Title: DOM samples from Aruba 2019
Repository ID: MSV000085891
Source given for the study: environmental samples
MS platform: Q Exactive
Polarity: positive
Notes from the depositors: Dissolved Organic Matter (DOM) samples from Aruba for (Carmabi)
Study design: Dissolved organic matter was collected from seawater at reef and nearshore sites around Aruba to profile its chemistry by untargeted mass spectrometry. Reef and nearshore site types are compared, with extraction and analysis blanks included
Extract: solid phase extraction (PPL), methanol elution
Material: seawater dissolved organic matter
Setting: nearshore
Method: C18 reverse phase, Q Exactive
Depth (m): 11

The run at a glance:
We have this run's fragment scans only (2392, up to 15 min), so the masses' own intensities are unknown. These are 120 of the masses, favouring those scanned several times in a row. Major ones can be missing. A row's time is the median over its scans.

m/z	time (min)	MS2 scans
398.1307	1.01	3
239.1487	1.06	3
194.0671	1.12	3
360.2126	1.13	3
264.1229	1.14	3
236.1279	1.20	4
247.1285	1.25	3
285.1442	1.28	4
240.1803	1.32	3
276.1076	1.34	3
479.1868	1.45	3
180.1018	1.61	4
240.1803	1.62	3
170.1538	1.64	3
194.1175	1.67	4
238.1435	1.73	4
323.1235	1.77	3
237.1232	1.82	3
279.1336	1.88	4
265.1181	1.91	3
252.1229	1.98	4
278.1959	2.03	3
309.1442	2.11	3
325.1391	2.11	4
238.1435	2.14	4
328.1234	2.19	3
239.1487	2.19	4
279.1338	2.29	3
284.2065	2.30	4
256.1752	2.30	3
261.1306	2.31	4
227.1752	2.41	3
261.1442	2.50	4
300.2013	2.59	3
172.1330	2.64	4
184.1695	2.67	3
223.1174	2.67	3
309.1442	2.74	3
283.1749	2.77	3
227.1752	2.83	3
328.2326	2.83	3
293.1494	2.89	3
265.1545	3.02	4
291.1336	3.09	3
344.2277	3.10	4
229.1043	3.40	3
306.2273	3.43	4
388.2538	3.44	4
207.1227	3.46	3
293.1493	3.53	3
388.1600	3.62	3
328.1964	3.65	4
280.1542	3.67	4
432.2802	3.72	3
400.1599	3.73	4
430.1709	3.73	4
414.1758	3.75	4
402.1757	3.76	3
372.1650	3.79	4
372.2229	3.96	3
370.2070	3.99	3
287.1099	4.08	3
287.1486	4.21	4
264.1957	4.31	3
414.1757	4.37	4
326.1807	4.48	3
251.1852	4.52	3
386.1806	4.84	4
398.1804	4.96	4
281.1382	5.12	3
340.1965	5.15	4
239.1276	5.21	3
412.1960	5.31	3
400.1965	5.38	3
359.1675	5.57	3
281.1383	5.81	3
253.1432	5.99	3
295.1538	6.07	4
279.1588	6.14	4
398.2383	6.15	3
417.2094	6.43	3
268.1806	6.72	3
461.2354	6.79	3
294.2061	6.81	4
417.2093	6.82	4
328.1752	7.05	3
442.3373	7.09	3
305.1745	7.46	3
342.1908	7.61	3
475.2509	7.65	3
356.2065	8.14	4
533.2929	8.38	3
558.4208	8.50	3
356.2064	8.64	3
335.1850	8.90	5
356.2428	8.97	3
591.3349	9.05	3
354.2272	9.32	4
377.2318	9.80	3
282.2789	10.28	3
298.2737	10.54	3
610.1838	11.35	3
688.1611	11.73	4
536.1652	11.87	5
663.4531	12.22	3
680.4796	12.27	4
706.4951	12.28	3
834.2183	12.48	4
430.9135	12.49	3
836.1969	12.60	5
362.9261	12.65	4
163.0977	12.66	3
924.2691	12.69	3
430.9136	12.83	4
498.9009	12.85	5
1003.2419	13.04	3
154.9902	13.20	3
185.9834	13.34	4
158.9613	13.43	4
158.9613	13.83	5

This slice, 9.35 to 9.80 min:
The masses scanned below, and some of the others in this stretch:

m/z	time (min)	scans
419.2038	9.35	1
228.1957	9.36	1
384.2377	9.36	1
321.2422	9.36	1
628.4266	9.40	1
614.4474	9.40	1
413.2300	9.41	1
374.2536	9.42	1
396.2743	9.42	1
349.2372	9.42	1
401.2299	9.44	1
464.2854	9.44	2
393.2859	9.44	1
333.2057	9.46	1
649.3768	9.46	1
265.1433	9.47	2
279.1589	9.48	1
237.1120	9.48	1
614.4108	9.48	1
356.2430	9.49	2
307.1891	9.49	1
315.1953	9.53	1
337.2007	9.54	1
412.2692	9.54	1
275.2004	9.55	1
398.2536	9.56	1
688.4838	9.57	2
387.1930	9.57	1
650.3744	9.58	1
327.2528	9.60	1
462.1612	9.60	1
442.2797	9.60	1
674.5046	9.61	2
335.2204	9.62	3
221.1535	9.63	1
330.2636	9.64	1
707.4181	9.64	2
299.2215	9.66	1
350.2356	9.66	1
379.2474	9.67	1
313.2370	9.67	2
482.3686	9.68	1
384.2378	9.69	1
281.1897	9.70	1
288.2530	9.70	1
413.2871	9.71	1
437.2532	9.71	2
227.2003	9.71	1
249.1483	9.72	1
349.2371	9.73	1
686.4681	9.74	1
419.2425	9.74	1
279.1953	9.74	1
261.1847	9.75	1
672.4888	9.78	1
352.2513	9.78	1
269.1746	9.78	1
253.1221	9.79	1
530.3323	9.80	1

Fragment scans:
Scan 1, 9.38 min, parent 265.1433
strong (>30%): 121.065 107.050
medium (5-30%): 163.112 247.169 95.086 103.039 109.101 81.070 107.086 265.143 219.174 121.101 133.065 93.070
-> Composition C15H21O4+; not identified further. Estimated probability 1.00.
Assigned peaks:
  81.070 = C6H9+
  93.070 = C7H9+
  95.086 = C7H11+
  103.039 = C4H7O3+
  107.050 = C7H7O+
  107.086 = C8H11+
  109.101 = C8H13+
  121.065 = C8H9O+
  121.101 = C9H13+
  133.065 = C9H9O+
  163.112 = C11H15O+
  265.143 = C15H21O4+ precursor

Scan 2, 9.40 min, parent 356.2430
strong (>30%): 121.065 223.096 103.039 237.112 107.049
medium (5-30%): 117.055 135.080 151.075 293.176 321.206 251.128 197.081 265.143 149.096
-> Likely formula C19H30O5 ([M+NH4]+, ion C19H34NO5+). Estimated probability 0.93.
Assigned peaks:
  103.039 = C4H7O3+
  107.049 = C7H7O+
  117.055 = C5H9O3+
  121.065 = C8H9O+
  135.080 = C9H11O+
  149.096 = C10H13O+
  151.075 = C9H11O2+
  197.081 = C10H13O4+
  293.176 = C17H25O4+
  321.206 = C19H29O4+ (H2O + NH3 lost)

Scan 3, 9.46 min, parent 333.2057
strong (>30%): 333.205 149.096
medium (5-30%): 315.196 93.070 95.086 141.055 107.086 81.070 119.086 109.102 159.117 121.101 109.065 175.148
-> Losses from the precursor: H2O to 315.196. Small ions: 159.117 C12H15+, 149.096 C10H13O+, 141.055 C7H9O3+, 121.101 C9H13+, 119.086 C9H11+, 109.102 C8H13+, 109.065 C7H9O+, 107.086 C8H11+, 95.086 C7H11+, 93.070 C7H9+, 81.070 C6H9+.

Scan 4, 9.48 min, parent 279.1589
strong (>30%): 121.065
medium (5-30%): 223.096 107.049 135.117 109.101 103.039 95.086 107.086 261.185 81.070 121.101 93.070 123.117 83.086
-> Likely formula C16H22O4 ([M+H]+, ion C16H23O4+). Estimated probability 0.85.
Assigned peaks:
  81.070 = C6H9+
  83.086 = C6H11+
  93.070 = C7H9+
  95.086 = C7H11+
  103.039 = C4H7O3+
  107.049 = C7H7O+
  107.086 = C8H11+
  109.101 = C8H13+
  121.065 = C8H9O+
  121.101 = C9H13+
  123.117 = C9H15+
  135.117 = C10H15+
  223.096 = C12H15O4+ (C4H8 lost)
Structure candidates for C16H22O4 [M+H]+, most likely first:
  Diisobutyl phthalate, CC(C)COC(=O)c1ccccc1C(=O)OCC(C)C (0.12)
  something else (0.88)

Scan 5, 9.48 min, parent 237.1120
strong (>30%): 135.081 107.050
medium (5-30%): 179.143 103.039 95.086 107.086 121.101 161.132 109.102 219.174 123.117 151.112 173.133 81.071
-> Likely formula C13H16O4 ([M+H]+, ion C13H17O4+). Estimated probability 0.91.
Assigned peaks:
  81.071 = C6H9+
  95.086 = C7H11+
  103.039 = C4H7O3+
  107.050 = C7H7O+
  107.086 = C8H11+
  109.102 = C8H13+
  121.101 = C9H13+
  123.117 = C9H15+
  135.081 = C9H11O+
  151.112 = C10H15O+ (C3H2O3 lost)
Structure candidates for C13H16O4 [M+H]+, most likely first:
  Dihydrogalangal acetate, CCC(OC(C)=O)c1ccc(OC(C)=O)cc1 (0.16)
  something else (0.84)

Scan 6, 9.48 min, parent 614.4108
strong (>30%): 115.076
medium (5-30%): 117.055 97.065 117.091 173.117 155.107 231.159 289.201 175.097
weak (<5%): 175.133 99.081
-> Tentative composition C29H60NO12+. Estimated probability 0.60.
Assigned peaks:
  97.065 = C6H9O+
  115.076 = C6H11O2+
  117.055 = C5H9O3+
  117.091 = C6H13O2+
  155.107 = C9H15O2+
  173.117 = C9H17O3+
  175.097 = C8H15O4+
  231.159 = C12H23O4+
  289.201 = C15H29O5+

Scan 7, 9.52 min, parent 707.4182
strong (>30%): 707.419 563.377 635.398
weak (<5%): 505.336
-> Not annotated.

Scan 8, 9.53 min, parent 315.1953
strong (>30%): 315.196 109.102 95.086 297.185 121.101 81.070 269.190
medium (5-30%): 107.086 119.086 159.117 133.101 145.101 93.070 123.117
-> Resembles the [M+H]+ spectrum of 7alpha-Hydroxydehydrocostus lactone (C=C1CCC2(O)C(=C)C(=O)OC2C2C(=C)CCC12, m/z 247.1329); the precursor differs by +C5H8. Ion C20H27O3+, neutral C20H26O3. The scaffold is a hypothesis.
Assigned peaks:
  81.070 = C6H9+
  93.070 = C7H9+
  95.086 = C7H11+
  107.086 = C8H11+
  109.102 = C8H13+
  119.086 = C9H11+
  121.101 = C9H13+
  123.117 = C9H15+
  133.101 = C10H13+
  145.101 = C11H13+
  159.117 = C12H15+
  269.190 = C19H25O+ (CH2O2 lost)
  297.185 = C20H25O2+ (H2O lost)
  315.196 = C20H27O3+ precursor

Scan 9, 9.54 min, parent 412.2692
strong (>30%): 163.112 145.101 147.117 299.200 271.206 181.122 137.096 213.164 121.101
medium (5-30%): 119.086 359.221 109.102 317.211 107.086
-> Likely formula C22H34O6 ([M+NH4]+, ion C22H38NO6+). Estimated probability 0.99.
Assigned peaks:
  107.086 = C8H11+
  109.102 = C8H13+
  119.086 = C9H11+
  121.101 = C9H13+
  137.096 = C9H13O+
  145.101 = C11H13+
  147.117 = C11H15+
  163.112 = C11H15O+
  181.122 = C11H17O2+
  213.164 = C16H21+
  271.206 = C19H27O+
  299.200 = C20H27O2+
  317.211 = C20H29O3+
  359.221 = C22H31O4+ (2 H2O + NH3 lost)

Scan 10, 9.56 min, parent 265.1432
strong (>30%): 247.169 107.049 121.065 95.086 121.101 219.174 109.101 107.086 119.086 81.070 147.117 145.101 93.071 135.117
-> Composition C15H21O4+; not identified further. Estimated probability 1.00.
Assigned peaks:
  81.070 = C6H9+
  93.071 = C7H9+
  95.086 = C7H11+
  107.049 = C7H7O+
  107.086 = C8H11+
  109.101 = C8H13+
  119.086 = C9H11+
  121.065 = C8H9O+
  121.101 = C9H13+
  135.117 = C10H15+
  145.101 = C11H13+
  147.117 = C11H15+

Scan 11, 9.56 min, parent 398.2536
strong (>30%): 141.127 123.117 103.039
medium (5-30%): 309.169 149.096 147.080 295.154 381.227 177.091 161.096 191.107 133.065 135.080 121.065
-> Likely formula C21H32O6 ([M+NH4]+, ion C21H36NO6+). Estimated probability 0.82.
Assigned peaks:
  103.039 = C4H7O3+
  121.065 = C8H9O+
  123.117 = C9H15+
  133.065 = C9H9O+
  135.080 = C9H11O+
  141.127 = C9H17O+
  147.080 = C10H11O+
  149.096 = C10H13O+
  161.096 = C11H13O+
  177.091 = C11H13O2+
  191.107 = C12H15O2+
  295.154 = C16H23O5+
  309.169 = C17H25O5+ (C4H11NO lost)
  381.227 = C21H33O6+ (NH3 lost)

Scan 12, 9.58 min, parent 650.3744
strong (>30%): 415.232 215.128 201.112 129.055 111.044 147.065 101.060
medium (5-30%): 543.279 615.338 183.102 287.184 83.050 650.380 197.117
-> Likely formula C31H52O13 ([M+NH4]+, ion C31H56NO13+). Estimated probability 0.95.
Assigned peaks:
  83.050 = C5H7O+
  101.060 = C5H9O2+
  111.044 = C6H7O2+
  129.055 = C6H9O3+
  147.065 = C6H11O4+
  183.102 = C10H15O3+
  197.117 = C11H17O3+
  201.112 = C10H17O4+
  215.128 = C11H19O4+
  415.232 = C21H35O8+
  615.338 = C31H51O12+ (H2O + NH3 lost)
  650.380 = C31H56NO13+ precursor

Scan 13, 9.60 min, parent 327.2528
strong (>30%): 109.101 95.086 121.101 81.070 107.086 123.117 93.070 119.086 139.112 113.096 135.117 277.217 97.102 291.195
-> Likely formula C19H34O4 ([M+H]+, ion C19H35O4+). Estimated probability 0.76.
Assigned peaks:
  81.070 = C6H9+
  93.070 = C7H9+
  95.086 = C7H11+
  97.102 = C7H13+
  107.086 = C8H11+
  109.101 = C8H13+
  113.096 = C7H13O+
  119.086 = C9H11+
  121.101 = C9H13+
  123.117 = C9H15+
  135.117 = C10H15+
  139.112 = C9H15O+
  277.217 = C18H29O2+

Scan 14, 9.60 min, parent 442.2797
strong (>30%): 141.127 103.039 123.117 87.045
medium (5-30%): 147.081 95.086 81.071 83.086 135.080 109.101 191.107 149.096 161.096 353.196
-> Tentative composition C23H40NO7+. Estimated probability 0.79.
Assigned peaks:
  81.071 = C6H9+
  83.086 = C6H11+
  87.045 = C4H7O2+
  95.086 = C7H11+
  103.039 = C4H7O3+
  109.101 = C8H13+
  123.117 = C9H15+
  135.080 = C9H11O+
  141.127 = C9H17O+
  147.081 = C10H11O+
  149.096 = C10H13O+
  161.096 = C11H13O+
  191.107 = C12H15O2+
  353.196 = C19H29O6+ (C4H11NO lost)

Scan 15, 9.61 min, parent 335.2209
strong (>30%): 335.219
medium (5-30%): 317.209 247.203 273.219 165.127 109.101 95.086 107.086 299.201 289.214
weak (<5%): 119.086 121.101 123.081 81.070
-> Losses from the precursor: 2 H2O to 299.201. Small ions: 165.127 C11H17O+, 123.081 C8H11O+, 121.101 C9H13+, 119.086 C9H11+, 109.101 C8H13+, 107.086 C8H11+, 95.086 C7H11+, 81.070 C6H9+.

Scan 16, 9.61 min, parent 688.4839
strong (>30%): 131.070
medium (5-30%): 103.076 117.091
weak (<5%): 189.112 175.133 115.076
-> Likely formula C33H66O13 ([M+NH4]+, ion C33H70NO13+). Estimated probability 0.98.
Assigned peaks:
  103.076 = C5H11O2+
  117.091 = C6H13O2+
  131.070 = C6H11O3+
  175.133 = C9H19O3+
  189.112 = C9H17O4+
Structure candidates for C33H66O13 [M+NH4]+, most likely first:
  CC(O)COC(C)COC(C)COC(C)COC(C)COC(C)COC(C)COC(C)COC(C)COC(C)COC(C)C(=O)O (in silico) (0.12)
  CC(O)COC(C)COC(C)COC(C)COC(C)COC(C)COC(C)COC(C)COC(C)COC(C)COCCC(=O)O (0.06)
  something else (0.82)

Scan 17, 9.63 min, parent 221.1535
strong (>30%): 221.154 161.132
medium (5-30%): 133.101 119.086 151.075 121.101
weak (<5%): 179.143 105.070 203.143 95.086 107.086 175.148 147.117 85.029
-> Composition C14H21O2+; not identified further. Estimated probability 1.00.
Assigned peaks:
  85.029 = C4H5O2+
  95.086 = C7H11+
  105.070 = C8H9+
  107.086 = C8H11+
  119.086 = C9H11+
  121.101 = C9H13+
  133.101 = C10H13+ (C4H8O2 lost)
  147.117 = C11H15+ (C3H6O2 lost)
  151.075 = C9H11O2+ (C5H10 lost)
  161.132 = C12H17+ (C2H4O2 lost)
  175.148 = C13H19+ (CH2O2 lost)
  179.143 = C12H19O+ (C2H2O lost)
  203.143 = C14H19O+ (H2O lost)
  221.154 = C14H21O2+ precursor

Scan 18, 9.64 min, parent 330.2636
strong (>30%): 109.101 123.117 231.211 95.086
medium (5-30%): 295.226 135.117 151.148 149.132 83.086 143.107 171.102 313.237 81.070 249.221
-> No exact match. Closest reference: Nephrosteranic acid, CCCCCCCCCCCC1OC(=O)C(C)C1C(=O)O ([M+NH4]+ 316.2482), shifted by +14.0157 (+CH2). Formula C18H32O4, [M+NH4]+. The link is tentative.
Assigned peaks:
  81.070 = C6H9+
  83.086 = C6H11+
  95.086 = C7H11+
  109.101 = C8H13+
  123.117 = C9H15+
  135.117 = C10H15+
  149.132 = C11H17+
  151.148 = C11H19+
  231.211 = C17H27+
  249.221 = C17H29O+
  295.226 = C18H31O3+ (H2O + NH3 lost)
  313.237 = C18H33O4+ (NH3 lost)

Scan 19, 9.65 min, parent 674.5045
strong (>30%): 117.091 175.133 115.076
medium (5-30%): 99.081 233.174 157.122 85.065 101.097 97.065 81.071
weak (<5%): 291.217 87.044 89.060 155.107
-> Tentatively PPG (11), CC(O)COC(C)COC(C)COC(C)COC(C)COC(C)COC(C)COC(C)COC(C)COC(C)COC(C)CO (C33H68O12, [M+NH4]+). Estimated probability 0.69. Class: Organooxygen compounds.
Assigned peaks:
  81.071 = C6H9+
  85.065 = C5H9O+
  87.044 = C4H7O2+
  89.060 = C4H9O2+
  97.065 = C6H9O+
  99.081 = C6H11O+
  101.097 = C6H13O+
  115.076 = C6H11O2+
  117.091 = C6H13O2+
  157.122 = C9H17O2+
  175.133 = C9H19O3+
  233.174 = C12H25O4+
  291.217 = C15H31O5+
Structure candidates for C33H68O12 [M+NH4]+, most likely first:
  PPG (11), CC(O)COC(C)COC(C)COC(C)COC(C)COC(C)COC(C)COC(C)COC(C)COC(C)COC(C)CO (0.69)
  something else (0.31)

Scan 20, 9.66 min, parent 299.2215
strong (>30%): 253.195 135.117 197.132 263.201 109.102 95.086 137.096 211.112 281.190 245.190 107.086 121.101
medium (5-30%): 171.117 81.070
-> Composition C17H31O4+; not identified further. Estimated probability 1.00.
Assigned peaks:
  81.070 = C6H9+
  95.086 = C7H11+
  107.086 = C8H11+
  109.102 = C8H13+
  121.101 = C9H13+
  135.117 = C10H15+
  137.096 = C9H13O+
  197.132 = C15H17+
  245.190 = C17H25O+ (3 H2O lost)
  263.201 = C17H27O2+ (2 H2O lost)

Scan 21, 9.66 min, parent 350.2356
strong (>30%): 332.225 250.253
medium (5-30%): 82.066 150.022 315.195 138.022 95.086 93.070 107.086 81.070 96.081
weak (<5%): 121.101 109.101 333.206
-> Likely formula C17H35NO4S ([M+H]+, ion C17H36NO4S+). Estimated probability 0.87.
Assigned peaks:
  81.070 = C6H9+
  82.066 = C5H8N+
  93.070 = C7H9+
  95.086 = C7H11+
  96.081 = C6H10N+
  107.086 = C8H11+
  109.101 = C8H13+
  121.101 = C9H13+
  138.022 = C3H8NO3S+
  150.022 = C4H8NO3S+
  250.253 = C17H32N+
  332.225 = C17H34NO3S+ (H2O lost)

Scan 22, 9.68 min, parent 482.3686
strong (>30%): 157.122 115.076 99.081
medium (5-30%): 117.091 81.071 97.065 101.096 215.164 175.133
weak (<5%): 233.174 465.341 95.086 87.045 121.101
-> Likely formula C24H48O8 ([M+NH4]+, ion C24H52NO8+). Estimated probability 0.94.
Assigned peaks:
  81.071 = C6H9+
  97.065 = C6H9O+
  99.081 = C6H11O+
  101.096 = C6H13O+
  115.076 = C6H11O2+
  117.091 = C6H13O2+
  157.122 = C9H17O2+
  175.133 = C9H19O3+
  215.164 = C12H23O3+

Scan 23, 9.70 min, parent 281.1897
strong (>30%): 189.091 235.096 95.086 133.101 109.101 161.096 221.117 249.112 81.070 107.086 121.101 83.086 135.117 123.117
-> Tentative composition C20H25O+. Estimated probability 0.69.
Assigned peaks:
  81.070 = C6H9+
  83.086 = C6H11+
  95.086 = C7H11+
  107.086 = C8H11+
  109.101 = C8H13+
  121.101 = C9H13+
  123.117 = C9H15+
  133.101 = C10H13+
  135.117 = C10H15+
  161.096 = C11H13O+
Structure candidates for C20H26O2 [M+H-H2O]+, most likely first:
  Norethindrone, C#CC1(O)CCC2C3CCC4=CC(=O)CCC4C3CCC21C (0.13)
  something else (0.87)

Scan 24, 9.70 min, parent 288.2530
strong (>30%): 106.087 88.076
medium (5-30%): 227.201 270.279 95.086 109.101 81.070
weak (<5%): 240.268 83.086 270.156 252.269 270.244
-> Formula C16H33NO3, ion [M+H]+. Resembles Lauryl diethanolamide (CCCCCCCCCCCC(=O)N(CCO)CCO) but not peak for peak; possibly an isomer. Branching and double-bond position are not determined by this spectrum.
Assigned peaks:
  81.070 = C6H9+
  83.086 = C6H11+
  88.076 = C4H10NO+
  95.086 = C7H11+
  106.087 = C4H12NO2+
  109.101 = C8H13+
  227.201 = C14H27O2+ (C2H7NO lost)
  270.244 = C16H32NO2+ (H2O lost)

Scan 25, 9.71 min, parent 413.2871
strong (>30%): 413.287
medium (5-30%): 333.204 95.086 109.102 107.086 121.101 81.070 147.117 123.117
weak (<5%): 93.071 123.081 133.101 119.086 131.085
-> Small ions: 147.117 C11H15+, 133.101 C10H13+, 123.117 C9H15+, 123.081 C8H11O+, 121.101 C9H13+, 119.086 C9H11+, 109.102 C8H13+, 107.086 C8H11+, 95.086 C7H11+, 81.070 C6H9+.

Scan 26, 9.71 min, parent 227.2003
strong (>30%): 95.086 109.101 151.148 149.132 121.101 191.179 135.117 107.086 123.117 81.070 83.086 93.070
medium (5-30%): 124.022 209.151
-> Composition C14H27O2+; not identified further. Estimated probability 1.00.
Assigned peaks:
  81.070 = C6H9+
  83.086 = C6H11+
  93.070 = C7H9+
  95.086 = C7H11+
  107.086 = C8H11+
  109.101 = C8H13+
  121.101 = C9H13+
  123.117 = C9H15+
  149.132 = C11H17+
  151.148 = C11H19+ (C3H8O2 lost)
  191.179 = C14H23+ (2 H2O lost)

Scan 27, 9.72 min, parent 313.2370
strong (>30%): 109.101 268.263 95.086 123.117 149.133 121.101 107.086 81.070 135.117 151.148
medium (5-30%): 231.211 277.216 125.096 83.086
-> Comes out with scan 18, and the two masses fit one molecule, C18H32O4, as [M+NH4]+ there and [M+H]+ here. So this ion is probably C18H33O4+.
Assigned peaks:
  81.070 = C6H9+
  83.086 = C6H11+
  95.086 = C7H11+
  107.086 = C8H11+
  109.101 = C8H13+
  121.101 = C9H13+
  123.117 = C9H15+
  125.096 = C8H13O+
  135.117 = C10H15+
  149.133 = C11H17+
  151.148 = C11H19+
  231.211 = C17H27+

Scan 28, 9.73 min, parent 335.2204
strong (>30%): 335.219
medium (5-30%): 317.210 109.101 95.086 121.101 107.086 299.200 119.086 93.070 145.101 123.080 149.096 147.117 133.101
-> Losses from the precursor: H2O to 317.210, 2 H2O to 299.200. Small ions: 149.096 C10H13O+, 147.117 C11H15+, 145.101 C11H13+, 133.101 C10H13+, 123.080 C8H11O+, 121.101 C9H13+, 119.086 C9H11+, 109.101 C8H13+, 107.086 C8H11+, 95.086 C7H11+, 93.070 C7H9+.

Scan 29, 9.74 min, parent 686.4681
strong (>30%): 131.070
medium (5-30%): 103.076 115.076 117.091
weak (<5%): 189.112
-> Tentative composition C33H68NO13+. Estimated probability 0.68.
Assigned peaks:
  103.076 = C5H11O2+
  115.076 = C6H11O2+
  117.091 = C6H13O2+
  131.070 = C6H11O3+
  189.112 = C9H17O4+

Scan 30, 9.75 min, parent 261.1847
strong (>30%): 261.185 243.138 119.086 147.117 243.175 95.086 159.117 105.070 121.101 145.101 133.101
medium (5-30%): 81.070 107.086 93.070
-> Composition C17H25O2+; not identified further. Estimated probability 0.98.
Assigned peaks:
  81.070 = C6H9+
  93.070 = C7H9+
  95.086 = C7H11+
  105.070 = C8H9+
  107.086 = C8H11+
  119.086 = C9H11+
  121.101 = C9H13+
  133.101 = C10H13+
  145.101 = C11H13+
  147.117 = C11H15+
  159.117 = C12H15+
  243.175 = C17H23O+ (H2O lost)
  261.185 = C17H25O2+ precursor

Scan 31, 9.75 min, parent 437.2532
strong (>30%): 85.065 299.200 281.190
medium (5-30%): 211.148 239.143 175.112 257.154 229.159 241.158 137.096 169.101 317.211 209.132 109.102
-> Likely formula C24H36O7 ([M+H]+, ion C24H37O7+). Estimated probability 0.77.
Assigned peaks:
  85.065 = C5H9O+
  109.102 = C8H13+
  137.096 = C9H13O+
  169.101 = C13H13+
  175.112 = C12H15O+
  209.132 = C16H17+
  211.148 = C16H19+
  229.159 = C16H21O+
  239.143 = C17H19O+
  241.158 = C17H21O+
  257.154 = C17H21O2+
  299.200 = C20H27O2+
  317.211 = C20H29O3+

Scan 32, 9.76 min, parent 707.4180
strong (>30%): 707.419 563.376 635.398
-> Not annotated.

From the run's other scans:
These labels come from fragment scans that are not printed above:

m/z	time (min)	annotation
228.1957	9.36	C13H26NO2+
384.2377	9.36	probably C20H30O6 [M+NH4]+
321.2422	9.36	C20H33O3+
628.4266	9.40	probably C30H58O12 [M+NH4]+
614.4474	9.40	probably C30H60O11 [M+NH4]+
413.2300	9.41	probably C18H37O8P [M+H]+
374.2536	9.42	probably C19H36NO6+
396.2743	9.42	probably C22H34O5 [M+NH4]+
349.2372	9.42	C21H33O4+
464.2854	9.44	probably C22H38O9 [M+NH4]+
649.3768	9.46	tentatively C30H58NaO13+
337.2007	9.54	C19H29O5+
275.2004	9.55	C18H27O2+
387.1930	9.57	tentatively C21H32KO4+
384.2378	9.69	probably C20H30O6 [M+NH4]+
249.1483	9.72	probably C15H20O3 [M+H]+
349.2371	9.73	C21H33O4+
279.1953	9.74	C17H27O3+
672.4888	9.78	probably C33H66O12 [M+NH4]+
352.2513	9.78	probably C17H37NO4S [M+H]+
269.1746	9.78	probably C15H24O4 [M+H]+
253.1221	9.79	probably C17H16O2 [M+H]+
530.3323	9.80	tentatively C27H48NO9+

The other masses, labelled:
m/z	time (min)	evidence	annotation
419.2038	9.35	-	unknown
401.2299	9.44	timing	probably [M+Na]+ of the molecule that gives 396.2743 (C22H34O5)
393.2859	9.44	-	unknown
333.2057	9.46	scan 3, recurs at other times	unknown (perhaps background, or a peak's tail)
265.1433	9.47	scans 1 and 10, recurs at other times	C15H21O4+ (perhaps background, or a peak's tail)
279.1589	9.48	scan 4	probably C16H22O4 [M+H]+
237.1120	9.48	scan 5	probably C13H16O4 [M+H]+
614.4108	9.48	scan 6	tentatively C29H60NO12+
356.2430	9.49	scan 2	probably C19H30O5 [M+NH4]+
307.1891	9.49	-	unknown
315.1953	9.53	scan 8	probably C20H26O3 [M+H]+
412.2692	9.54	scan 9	probably C22H34O6 [M+NH4]+
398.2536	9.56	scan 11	probably C21H32O6 [M+NH4]+
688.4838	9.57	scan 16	probably C33H66O13 [M+NH4]+
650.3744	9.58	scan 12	probably C31H52O13 [M+NH4]+
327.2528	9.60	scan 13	probably C19H34O4 [M+H]+
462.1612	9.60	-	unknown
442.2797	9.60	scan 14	tentatively C23H40NO7+
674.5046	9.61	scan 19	tentatively PPG (11), C33H68O12 [M+NH4]+, usually a lab contaminant
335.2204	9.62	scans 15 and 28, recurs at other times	unknown (perhaps background, or a peak's tail)
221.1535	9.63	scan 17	C14H21O2+
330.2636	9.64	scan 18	probably C18H32O4 [M+NH4]+
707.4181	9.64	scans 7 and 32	unknown
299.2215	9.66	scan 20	C17H31O4+
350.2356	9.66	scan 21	probably C17H35NO4S [M+H]+
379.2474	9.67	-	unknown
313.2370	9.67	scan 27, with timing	probably [M+H]+ of the molecule that gives 330.2636 (C18H32O4)
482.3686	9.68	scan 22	probably C24H48O8 [M+NH4]+
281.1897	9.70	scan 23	tentatively C20H25O+
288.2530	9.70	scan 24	tentatively Lauryl diethanolamide or an isomer, C16H33NO3 [M+H]+, usually a lab contaminant
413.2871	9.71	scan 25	unknown
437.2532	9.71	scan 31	probably C24H36O7 [M+H]+
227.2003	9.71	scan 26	C14H27O2+
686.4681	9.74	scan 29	tentatively C33H68NO13+
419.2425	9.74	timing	probably [M+H-H2O]+ of the molecule that gives 437.2532 (C24H36O7)
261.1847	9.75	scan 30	C17H25O2+

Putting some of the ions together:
- At 9.42 min, 2 masses probably come from one molecule, C22H34O5: 396.2743 [M+NH4]+ and 401.2299 [M+Na]+.
- At 9.64 min, 2 masses probably come from one molecule, C18H32O4: 330.2636 [M+NH4]+ and 313.2370 [M+H]+.
- At 9.71 min, 2 masses probably come from one molecule, C24H36O7: 437.2532 [M+H]+ and 419.2425 [M+H-H2O]+.